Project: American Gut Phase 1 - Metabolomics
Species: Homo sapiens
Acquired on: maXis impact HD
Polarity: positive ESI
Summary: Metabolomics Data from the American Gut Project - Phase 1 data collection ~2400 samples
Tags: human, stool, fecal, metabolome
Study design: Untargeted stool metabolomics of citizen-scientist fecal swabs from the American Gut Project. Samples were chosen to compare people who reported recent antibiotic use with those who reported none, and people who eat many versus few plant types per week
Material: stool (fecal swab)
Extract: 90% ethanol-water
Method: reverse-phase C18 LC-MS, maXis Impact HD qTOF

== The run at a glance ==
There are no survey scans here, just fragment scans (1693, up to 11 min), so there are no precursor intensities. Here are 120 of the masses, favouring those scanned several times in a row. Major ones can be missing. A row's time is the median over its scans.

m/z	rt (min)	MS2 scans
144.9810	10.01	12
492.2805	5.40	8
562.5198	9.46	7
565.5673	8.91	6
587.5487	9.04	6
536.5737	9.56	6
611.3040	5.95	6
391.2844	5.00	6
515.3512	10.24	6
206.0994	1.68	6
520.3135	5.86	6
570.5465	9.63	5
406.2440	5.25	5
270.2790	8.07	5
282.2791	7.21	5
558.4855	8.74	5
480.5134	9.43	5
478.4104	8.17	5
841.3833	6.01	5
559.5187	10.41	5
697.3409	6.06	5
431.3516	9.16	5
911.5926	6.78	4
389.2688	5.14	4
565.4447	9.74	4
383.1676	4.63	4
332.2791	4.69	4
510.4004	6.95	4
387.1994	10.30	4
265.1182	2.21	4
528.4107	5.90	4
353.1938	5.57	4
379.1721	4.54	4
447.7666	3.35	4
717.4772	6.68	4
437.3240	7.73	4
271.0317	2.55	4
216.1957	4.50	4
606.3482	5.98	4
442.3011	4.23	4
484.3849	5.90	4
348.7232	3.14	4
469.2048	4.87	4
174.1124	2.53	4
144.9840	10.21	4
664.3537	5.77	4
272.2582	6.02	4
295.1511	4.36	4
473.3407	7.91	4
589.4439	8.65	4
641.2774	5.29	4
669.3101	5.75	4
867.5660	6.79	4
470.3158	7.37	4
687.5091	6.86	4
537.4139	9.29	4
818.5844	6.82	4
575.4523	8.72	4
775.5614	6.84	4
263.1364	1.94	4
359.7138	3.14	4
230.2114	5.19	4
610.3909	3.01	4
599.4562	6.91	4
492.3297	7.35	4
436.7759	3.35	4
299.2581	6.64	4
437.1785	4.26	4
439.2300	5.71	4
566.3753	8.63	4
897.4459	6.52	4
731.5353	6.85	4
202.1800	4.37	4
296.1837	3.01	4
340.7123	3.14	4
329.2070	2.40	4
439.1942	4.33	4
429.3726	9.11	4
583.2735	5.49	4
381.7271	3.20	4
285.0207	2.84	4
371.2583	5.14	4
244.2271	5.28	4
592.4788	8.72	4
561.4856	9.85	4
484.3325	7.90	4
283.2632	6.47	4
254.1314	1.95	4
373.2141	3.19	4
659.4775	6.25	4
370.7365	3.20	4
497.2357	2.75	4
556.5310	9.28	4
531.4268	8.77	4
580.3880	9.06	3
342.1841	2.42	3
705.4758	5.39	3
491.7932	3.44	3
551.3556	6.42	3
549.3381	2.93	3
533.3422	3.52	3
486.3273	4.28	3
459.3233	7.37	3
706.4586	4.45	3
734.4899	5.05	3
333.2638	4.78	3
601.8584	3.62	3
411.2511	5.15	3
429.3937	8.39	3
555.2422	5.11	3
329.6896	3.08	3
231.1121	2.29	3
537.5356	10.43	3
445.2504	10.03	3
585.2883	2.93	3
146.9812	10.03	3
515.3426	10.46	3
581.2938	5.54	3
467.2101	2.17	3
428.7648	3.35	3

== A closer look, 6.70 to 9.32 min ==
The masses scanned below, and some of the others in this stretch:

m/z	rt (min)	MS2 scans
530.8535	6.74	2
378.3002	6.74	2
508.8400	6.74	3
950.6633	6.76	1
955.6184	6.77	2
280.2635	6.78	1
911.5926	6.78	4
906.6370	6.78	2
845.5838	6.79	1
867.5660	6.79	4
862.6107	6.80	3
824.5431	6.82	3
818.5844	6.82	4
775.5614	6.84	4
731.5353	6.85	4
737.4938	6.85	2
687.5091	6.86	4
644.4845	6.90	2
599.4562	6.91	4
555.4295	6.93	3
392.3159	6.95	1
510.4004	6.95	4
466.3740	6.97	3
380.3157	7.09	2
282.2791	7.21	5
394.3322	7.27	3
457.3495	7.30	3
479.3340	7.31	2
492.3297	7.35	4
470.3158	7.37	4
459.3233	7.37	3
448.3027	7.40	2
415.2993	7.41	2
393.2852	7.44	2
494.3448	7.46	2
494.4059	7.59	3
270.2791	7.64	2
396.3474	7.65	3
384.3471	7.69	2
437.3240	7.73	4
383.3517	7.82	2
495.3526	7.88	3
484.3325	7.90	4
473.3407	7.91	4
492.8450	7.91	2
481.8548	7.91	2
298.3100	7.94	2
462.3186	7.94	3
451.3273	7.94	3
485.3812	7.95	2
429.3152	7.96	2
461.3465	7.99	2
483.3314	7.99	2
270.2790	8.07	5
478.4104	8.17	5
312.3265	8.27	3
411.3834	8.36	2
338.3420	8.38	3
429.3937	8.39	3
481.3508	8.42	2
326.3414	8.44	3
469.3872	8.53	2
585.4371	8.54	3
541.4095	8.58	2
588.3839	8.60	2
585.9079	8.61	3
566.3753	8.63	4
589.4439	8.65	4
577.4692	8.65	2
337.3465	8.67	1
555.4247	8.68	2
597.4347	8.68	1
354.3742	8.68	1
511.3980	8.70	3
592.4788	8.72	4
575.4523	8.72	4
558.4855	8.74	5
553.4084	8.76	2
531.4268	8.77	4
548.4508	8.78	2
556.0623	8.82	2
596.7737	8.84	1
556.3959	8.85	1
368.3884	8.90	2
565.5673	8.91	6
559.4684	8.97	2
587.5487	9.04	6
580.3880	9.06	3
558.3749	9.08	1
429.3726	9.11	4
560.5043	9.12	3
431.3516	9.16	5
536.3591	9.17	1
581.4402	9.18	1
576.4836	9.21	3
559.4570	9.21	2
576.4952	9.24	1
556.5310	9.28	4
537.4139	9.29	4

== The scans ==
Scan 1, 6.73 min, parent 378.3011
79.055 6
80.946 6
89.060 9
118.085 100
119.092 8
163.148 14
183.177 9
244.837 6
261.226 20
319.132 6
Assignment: Ion formula probably C23H40NO3+. Estimated probability 0.89. Likely class: Carboxylic acids and derivatives.
Assigned peaks: 118.085: C5H12NO2+; 163.148: C12H19+

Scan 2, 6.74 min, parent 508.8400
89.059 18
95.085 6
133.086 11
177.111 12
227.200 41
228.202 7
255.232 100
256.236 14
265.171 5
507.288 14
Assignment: Small ions: 89.059 C4H9O2+. No confident formula. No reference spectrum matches.

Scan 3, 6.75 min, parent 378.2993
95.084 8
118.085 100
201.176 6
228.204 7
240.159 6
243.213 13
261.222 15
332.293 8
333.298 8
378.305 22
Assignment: Composition C23H40NO3+; not identified further. Estimated probability 0.96. Likely class: Carboxylic acids and derivatives.
Assigned peaks: 118.085: C5H12NO2+; 240.159: C13H22NO3+; 261.222: C18H29O+

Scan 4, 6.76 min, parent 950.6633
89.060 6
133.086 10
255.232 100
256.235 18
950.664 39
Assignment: [M+NH4]+ of C46H92O18; probably CCCCCCCCCCCCCC(=O)OCCOCCOCCOCCOCCOCCOCCOCCOCCOCCOCCOCCOCCOCCOCCOCCO or a near isomer. Estimated probability 0.73. Likely class: Fatty Acyls.
Assigned peaks: 89.060: C4H9O2+; 255.232: C16H31O2+; 950.664: C46H96NO18+ (precursor)

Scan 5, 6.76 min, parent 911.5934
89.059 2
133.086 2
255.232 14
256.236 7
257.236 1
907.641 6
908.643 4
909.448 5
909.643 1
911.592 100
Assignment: [M+Na]+ of C44H88O17; probably CCCCCCCCCCCCCC(=O)OCCOCCOCCOCCOCCOCCOCCOCCOCCOCCOCCOCCOCCOCCOCCO or a near isomer.

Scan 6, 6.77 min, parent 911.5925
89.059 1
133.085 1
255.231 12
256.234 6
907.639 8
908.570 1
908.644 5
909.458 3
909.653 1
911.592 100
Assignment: [M+Na]+ of C44H88O17; probably CCCCCCCCCCCCCC(=O)OCCOCCOCCOCCOCCOCCOCCOCCOCCOCCOCCOCCOCCOCCOCCO or a near isomer.

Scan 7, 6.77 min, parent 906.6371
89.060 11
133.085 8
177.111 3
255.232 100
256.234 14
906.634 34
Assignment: Appears at about the same time as scan 5, and the two masses fit one molecule, C44H88O17, as [M+Na]+ there and [M+NH4]+ here. [M+NH4]+ of C44H88O17; probably CCCCCCCCCCCCCC(=O)OCCOCCOCCOCCOCCOCCOCCOCCOCCOCCOCCOCCOCCOCCOCCO or a near isomer. Estimated probability 0.78. Likely class: Fatty Acyls.
Assigned peaks: 89.060: C4H9O2+; 255.232: C16H31O2+; 906.634: C44H92NO17+ (precursor)

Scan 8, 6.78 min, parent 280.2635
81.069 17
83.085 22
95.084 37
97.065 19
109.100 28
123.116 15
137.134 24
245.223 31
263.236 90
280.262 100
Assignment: Composition C18H34NO+; not identified further. Estimated probability 0.99.
Assigned peaks: 81.069: C6H9+; 83.085: C6H11+; 97.065: C6H9O+; 109.100: C8H13+; 123.116: C9H15+; 263.236: C18H31O+ (loss of NH3); 280.262: C18H34NO+ (precursor)

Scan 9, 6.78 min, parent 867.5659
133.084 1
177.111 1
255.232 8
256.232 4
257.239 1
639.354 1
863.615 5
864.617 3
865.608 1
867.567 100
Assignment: Ion formula probably C42H84NaO16+. Another ion of the same compound would help confirm this.

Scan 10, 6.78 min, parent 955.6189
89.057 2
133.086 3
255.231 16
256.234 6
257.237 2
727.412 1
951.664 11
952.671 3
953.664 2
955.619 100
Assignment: Appears at about the same time as scan 4, and together they fit one molecule, C46H92O18, as [M+NH4]+ there and [M+Na]+ here. That would make the ion C46H92NaO18+.

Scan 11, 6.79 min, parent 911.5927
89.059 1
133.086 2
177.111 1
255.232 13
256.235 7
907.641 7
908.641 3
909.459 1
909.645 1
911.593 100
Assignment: [M+Na]+ of C44H88O17; probably CCCCCCCCCCCCCC(=O)OCCOCCOCCOCCOCCOCCOCCOCCOCCOCCOCCOCCOCCOCCOCCO or a near isomer.

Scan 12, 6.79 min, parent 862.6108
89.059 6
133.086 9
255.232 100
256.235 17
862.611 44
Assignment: [M+NH4]+ of C42H84O16; probably CCCCCCCCCCCCCC(=O)OCCOCCOCCOCCOCCOCCOCCOCCOCCOCCOCCOCCOCCOCCO or a near isomer. Estimated probability 0.78. Likely class: Fatty Acyls.
Assigned peaks: 89.059: C4H9O2+; 255.232: C16H31O2+; 862.611: C42H88NO16+ (precursor)

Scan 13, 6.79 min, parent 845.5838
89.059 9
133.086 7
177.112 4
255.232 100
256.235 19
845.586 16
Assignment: Elutes with scan 12, and together they fit one molecule, C42H84O16, as [M+NH4]+ there and [M+H]+ here. [M+H]+ of C42H84O16; a weak lead is CCCCCCCCCCCCCC(=O)OCCOCCOCCOCCOCCOCCOCCOCCOCCOCCOCCOCCOCCOCCO or something close to it. Estimated probability 0.62.
Assigned peaks: 89.059: C4H9O2+; 255.232: C16H31O2+; 845.586: C42H85O16+ (precursor)

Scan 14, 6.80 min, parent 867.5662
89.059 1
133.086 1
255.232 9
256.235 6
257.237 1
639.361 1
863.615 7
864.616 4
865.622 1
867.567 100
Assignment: Elutes with scan 12, and together they fit one molecule, C42H84O16, as [M+NH4]+ there and [M+Na]+ here. That would make the ion C42H84NaO16+.

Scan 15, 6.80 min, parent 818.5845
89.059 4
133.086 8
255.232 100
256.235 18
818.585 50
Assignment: [M+NH4]+ of C40H80O15; probably CCCCCCCCCCCCCC(=O)OCCOCCOCCOCCOCCOCCOCCOCCOCCOCCOCCOCCOCCO or a near isomer. Estimated probability 0.78.
Assigned peaks: 89.059: C4H9O2+; 255.232: C16H31O2+; 818.585: C40H84NO15+ (precursor)

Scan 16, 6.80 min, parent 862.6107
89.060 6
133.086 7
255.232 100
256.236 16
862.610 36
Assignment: [M+NH4]+ of C42H84O16; probably CCCCCCCCCCCCCC(=O)OCCOCCOCCOCCOCCOCCOCCOCCOCCOCCOCCOCCOCCOCCO or a near isomer. Estimated probability 0.78. Likely class: Fatty Acyls.
Assigned peaks: 89.060: C4H9O2+; 255.232: C16H31O2+; 862.610: C42H88NO16+ (precursor)

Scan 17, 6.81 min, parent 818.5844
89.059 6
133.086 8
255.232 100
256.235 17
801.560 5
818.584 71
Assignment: [M+NH4]+ of C40H80O15; probably CCCCCCCCCCCCCC(=O)OCCOCCOCCOCCOCCOCCOCCOCCOCCOCCOCCOCCOCCO or a near isomer. Estimated probability 0.78. Likely class: Fatty Acyls.
Assigned peaks: 89.059: C4H9O2+; 255.232: C16H31O2+; 818.584: C40H84NO15+ (precursor)

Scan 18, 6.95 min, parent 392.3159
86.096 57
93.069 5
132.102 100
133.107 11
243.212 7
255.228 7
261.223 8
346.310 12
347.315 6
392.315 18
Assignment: Ion C24H42NO3+, likely [M+H]+ of C24H41NO3; structure open. Estimated probability 0.97.
Assigned peaks: 86.096: C5H12N+; 93.069: C7H9+; 132.102: C6H14NO2+; 346.310: C23H40NO+ (loss of CH2O2); 392.315: C24H42NO3+ (precursor)

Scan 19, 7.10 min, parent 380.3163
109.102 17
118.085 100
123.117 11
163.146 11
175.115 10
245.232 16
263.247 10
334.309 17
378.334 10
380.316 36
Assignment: Ion C23H42NO3+, likely [M+H]+ of C23H41NO3; structure open. Estimated probability 0.96. Likely class: Carboxylic acids and derivatives.
Assigned peaks: 118.085: C5H12NO2+; 123.117: C9H15+; 334.309: C22H40NO+ (loss of CH2O2); 380.316: C23H42NO3+ (precursor)

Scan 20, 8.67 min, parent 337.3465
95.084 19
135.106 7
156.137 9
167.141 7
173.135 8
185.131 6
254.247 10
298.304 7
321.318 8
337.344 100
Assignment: Ion formula probably C23H45O+. This scan alone may not settle the call.

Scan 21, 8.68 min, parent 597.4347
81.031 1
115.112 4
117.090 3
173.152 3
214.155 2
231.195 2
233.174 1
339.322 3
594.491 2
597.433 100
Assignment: Ion formula probably C32H62NaO8+. Another ion of the same compound would help confirm this.

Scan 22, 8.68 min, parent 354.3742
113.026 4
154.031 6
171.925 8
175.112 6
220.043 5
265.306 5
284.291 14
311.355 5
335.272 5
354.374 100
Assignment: Composition C23H48NO+; not identified further. This scan alone may not settle the call.

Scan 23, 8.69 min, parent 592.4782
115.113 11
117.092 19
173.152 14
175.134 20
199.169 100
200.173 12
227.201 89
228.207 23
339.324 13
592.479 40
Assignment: Ion formula probably C32H66NO8+. Another ion of the same compound would help confirm this. Estimated probability 0.77.
Assigned peaks: 173.152: C10H21O2+; 199.169: C12H23O2+; 227.201: C14H27O2+; 592.479: C32H66NO8+ (precursor)

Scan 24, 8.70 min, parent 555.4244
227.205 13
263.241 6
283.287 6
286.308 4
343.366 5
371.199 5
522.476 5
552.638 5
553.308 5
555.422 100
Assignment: Ion formula probably C30H60NaO7+. This scan alone may not settle the call.

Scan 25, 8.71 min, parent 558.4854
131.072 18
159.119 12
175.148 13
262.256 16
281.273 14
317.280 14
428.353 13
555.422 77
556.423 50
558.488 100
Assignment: Ion formula probably C34H65NNaO3+. Another ion of the same compound would help confirm this.

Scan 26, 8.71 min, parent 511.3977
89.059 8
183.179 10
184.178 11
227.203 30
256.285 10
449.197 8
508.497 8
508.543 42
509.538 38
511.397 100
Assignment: Ion formula probably C28H56NaO6+. This scan alone may not settle the call. Some main peaks are unassigned, so the spectrum may be mixed.

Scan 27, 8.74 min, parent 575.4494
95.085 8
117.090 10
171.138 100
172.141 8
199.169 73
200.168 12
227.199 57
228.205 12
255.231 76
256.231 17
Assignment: Ion formula probably C32H63O8+. This scan alone may not settle the call. Estimated probability 0.79.
Assigned peaks: 95.085: C7H11+; 171.138: C10H19O2+; 199.169: C12H23O2+; 255.231: C16H31O2+

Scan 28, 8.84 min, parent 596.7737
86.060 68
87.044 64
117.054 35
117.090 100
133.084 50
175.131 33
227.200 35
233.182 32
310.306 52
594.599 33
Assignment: Small ions: 117.054 C5H9O3+, 87.044 C4H7O2+, 86.060 C4H8NO+. No confident formula. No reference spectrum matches.

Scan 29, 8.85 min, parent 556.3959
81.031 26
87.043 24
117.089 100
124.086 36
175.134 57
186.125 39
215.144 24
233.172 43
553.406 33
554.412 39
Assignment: Small ions: 124.086 C6H10N3+, 87.043 C4H7O2+. No confident formula. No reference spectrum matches.

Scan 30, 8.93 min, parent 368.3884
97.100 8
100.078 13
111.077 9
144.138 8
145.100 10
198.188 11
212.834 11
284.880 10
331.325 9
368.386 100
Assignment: Ion formula probably C24H50NO+. This scan alone may not settle the call.

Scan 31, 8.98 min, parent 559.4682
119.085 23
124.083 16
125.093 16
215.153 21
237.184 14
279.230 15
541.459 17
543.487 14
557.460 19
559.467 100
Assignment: Ion formula probably C34H64NaO4+. Another ion of the same compound would help confirm this.

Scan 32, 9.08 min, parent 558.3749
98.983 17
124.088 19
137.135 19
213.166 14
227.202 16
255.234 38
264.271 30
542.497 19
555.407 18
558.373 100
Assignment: No confident formula. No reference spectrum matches.

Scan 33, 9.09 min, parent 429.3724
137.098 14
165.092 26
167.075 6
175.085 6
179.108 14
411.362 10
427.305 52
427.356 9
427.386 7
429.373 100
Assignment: Ion formula probably C29H49O2+.

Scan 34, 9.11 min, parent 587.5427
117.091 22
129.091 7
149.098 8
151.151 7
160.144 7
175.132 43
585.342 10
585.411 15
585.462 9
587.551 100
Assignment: Small ions: 160.144 C7H18N3O+. No confident formula. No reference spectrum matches.

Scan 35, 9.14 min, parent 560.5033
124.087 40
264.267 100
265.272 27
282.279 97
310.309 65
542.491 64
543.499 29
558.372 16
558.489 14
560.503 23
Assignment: Ion C36H66NO3+, likely [M+H]+ of C36H65NO3; structure open. Estimated probability 0.97. Likely class: Sphingolipids.
Assigned peaks: 264.267: C18H34N+; 282.279: C18H36NO+; 310.309: C20H40NO+; 542.491: C36H64NO2+ (loss of H2O); 543.499: C36H65NO2+•; 560.503: C36H66NO3+ (precursor)

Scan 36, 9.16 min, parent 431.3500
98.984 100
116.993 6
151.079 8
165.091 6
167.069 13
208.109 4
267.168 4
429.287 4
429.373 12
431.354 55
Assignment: Ion formula probably C28H47O3+. This scan alone may not settle the call. Some main peaks are unassigned, so the spectrum may be mixed.

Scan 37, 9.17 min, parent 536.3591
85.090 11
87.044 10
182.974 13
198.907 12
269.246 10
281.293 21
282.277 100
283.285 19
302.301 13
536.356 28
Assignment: Small ions: 87.044 C4H7O2+. No confident formula. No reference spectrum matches.

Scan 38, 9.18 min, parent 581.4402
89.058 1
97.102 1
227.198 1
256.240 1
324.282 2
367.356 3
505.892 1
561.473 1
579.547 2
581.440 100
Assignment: Ion formula probably C32H62NaO7+. Another ion of the same compound would help confirm this.

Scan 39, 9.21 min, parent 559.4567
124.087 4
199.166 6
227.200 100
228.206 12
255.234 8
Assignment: Composition C32H63O7+; not identified further. This scan alone may not settle the call. Estimated probability 0.96.
Assigned peaks: 227.200: C14H27O2+

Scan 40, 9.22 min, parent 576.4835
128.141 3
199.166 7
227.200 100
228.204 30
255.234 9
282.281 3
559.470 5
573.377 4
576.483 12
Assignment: Ion formula probably C32H66NO7+. Another ion of the same compound would help confirm this. Estimated probability 0.82.
Assigned peaks: 227.200: C14H27O2+; 576.483: C32H66NO7+ (precursor)

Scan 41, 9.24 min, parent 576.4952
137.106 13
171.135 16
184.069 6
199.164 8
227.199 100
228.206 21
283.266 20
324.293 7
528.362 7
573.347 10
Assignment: Probably Cer 34:1;O3, C34H67NO4, as [M+Na]+. Another ion of the same compound would help confirm this. Estimated probability 0.76.
Assigned peaks: 227.199: C14H27O2+

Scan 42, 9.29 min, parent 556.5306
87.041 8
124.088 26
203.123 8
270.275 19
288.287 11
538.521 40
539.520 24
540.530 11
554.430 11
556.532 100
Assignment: No confident formula. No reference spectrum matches.

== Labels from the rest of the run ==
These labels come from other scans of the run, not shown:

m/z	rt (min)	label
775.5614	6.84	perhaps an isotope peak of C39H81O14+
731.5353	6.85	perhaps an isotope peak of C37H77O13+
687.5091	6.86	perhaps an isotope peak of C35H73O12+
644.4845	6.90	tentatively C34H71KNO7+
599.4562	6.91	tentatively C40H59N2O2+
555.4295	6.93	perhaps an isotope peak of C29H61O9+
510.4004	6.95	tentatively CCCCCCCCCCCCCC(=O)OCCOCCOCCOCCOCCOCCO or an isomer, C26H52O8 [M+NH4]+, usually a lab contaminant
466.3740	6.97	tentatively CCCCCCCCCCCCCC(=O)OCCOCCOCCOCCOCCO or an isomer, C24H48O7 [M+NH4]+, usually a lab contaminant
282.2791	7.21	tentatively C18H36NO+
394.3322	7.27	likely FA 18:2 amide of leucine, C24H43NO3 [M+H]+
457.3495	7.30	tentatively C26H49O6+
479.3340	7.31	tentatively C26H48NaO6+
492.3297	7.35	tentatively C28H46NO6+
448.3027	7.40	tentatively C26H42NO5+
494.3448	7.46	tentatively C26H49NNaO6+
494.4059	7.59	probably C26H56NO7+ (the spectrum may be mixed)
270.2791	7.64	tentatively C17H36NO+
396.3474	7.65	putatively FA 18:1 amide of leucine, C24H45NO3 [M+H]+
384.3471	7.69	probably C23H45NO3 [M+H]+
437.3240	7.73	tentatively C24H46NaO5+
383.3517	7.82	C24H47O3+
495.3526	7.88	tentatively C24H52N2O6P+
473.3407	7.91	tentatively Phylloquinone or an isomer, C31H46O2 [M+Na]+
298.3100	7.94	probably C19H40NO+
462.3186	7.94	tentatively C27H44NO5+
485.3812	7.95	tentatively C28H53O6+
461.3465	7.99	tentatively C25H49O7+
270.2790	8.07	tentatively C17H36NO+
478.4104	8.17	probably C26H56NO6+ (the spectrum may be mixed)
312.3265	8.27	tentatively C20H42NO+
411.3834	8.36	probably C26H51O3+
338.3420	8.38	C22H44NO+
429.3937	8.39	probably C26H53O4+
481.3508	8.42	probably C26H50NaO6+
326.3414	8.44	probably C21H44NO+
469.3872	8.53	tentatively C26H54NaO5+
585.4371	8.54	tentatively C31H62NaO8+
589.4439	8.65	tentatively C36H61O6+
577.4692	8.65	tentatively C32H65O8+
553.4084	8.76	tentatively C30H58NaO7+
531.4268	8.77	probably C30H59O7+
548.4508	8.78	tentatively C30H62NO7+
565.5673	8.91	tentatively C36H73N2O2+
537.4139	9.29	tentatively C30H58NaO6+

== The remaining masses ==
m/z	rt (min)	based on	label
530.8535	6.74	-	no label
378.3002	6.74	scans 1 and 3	tentatively C23H40NO3+
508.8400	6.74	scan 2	no label
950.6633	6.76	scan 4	likely CCCCCCCCCCCCCC(=O)OCCOCCOCCOCCOCCOCCOCCOCCOCCOCCOCCOCCOCCOCCOCCOCCO or an isomer, C46H92O18 [M+NH4]+, usually a lab contaminant
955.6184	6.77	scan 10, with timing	probably [M+Na]+ of the molecule that gives 950.6633 (C46H92O18), usually a lab contaminant
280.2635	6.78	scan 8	C18H34NO+
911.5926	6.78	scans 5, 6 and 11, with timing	probably [M+Na]+ of the molecule that gives 906.6370 (C44H88O17), usually a lab contaminant
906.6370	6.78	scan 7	likely CCCCCCCCCCCCCC(=O)OCCOCCOCCOCCOCCOCCOCCOCCOCCOCCOCCOCCOCCOCCOCCO or an isomer, C44H88O17 [M+NH4]+, usually a lab contaminant
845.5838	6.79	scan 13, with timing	probably [M+H]+ of the molecule that gives 862.6107 (C42H84O16), usually a lab contaminant
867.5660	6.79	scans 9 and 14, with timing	probably [M+Na]+ of the molecule that gives 862.6107 (C42H84O16), usually a lab contaminant
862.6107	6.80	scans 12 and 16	likely CCCCCCCCCCCCCC(=O)OCCOCCOCCOCCOCCOCCOCCOCCOCCOCCOCCOCCOCCOCCO or an isomer, C42H84O16 [M+NH4]+, usually a lab contaminant
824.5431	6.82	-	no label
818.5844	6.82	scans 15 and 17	likely CCCCCCCCCCCCCC(=O)OCCOCCOCCOCCOCCOCCOCCOCCOCCOCCOCCOCCOCCO or an isomer, C40H80O15 [M+NH4]+, usually a lab contaminant
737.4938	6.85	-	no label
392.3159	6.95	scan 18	probably C24H41NO3 [M+H]+
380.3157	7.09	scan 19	probably C23H41NO3 [M+H]+
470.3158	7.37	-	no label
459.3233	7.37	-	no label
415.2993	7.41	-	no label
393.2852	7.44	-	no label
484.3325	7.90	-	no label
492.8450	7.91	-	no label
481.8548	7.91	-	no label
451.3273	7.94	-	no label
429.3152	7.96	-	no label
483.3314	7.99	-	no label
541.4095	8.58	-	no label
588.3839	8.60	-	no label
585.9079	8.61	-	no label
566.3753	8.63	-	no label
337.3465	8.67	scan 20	tentatively C23H45O+
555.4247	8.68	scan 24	tentatively C30H60NaO7+
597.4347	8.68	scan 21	tentatively C32H62NaO8+
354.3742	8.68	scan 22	probably C23H48NO+
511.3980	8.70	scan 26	tentatively C28H56NaO6+ (the spectrum may be mixed)
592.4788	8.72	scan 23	tentatively C32H66NO8+
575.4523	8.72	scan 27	tentatively C32H63O8+
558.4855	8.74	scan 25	tentatively C34H65NNaO3+
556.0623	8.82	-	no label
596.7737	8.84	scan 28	no label
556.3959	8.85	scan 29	no label
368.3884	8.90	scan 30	tentatively C24H50NO+
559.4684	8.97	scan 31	tentatively C34H64NaO4+
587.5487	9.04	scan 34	no label
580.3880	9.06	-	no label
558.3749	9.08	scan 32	no label
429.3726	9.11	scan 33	tentatively C29H49O2+
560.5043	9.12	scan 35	probably C36H65NO3 [M+H]+
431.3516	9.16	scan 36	tentatively C28H47O3+ (the spectrum may be mixed)
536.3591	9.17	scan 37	no label
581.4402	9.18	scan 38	tentatively C32H62NaO7+
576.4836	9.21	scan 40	tentatively C32H66NO7+
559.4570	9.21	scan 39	probably C32H63O7+
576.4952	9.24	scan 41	likely Cer 34:1;O3, C34H67NO4 [M+Na]+
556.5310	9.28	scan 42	no label

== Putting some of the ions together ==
- At 6.76 min, 2 masses probably come from one molecule, likely CCCCCCCCCCCCCC(=O)OCCOCCOCCOCCOCCOCCOCCOCCOCCOCCOCCOCCOCCOCCOCCOCCO or an isomer (C46H92O18), usually a lab contaminant: 950.6633 [M+NH4]+ and 955.6184 [M+Na]+.
- At 6.78 min, 2 masses probably come from one molecule, likely CCCCCCCCCCCCCC(=O)OCCOCCOCCOCCOCCOCCOCCOCCOCCOCCOCCOCCOCCOCCOCCO or an isomer (C44H88O17), usually a lab contaminant: 906.6370 [M+NH4]+ and 911.5926 [M+Na]+.
- At 6.80 min, 3 masses probably come from one molecule, likely CCCCCCCCCCCCCC(=O)OCCOCCOCCOCCOCCOCCOCCOCCOCCOCCOCCOCCOCCOCCO or an isomer (C42H84O16), usually a lab contaminant: 862.6107 [M+NH4]+, 845.5838 [M+H]+ and 867.5660 [M+Na]+.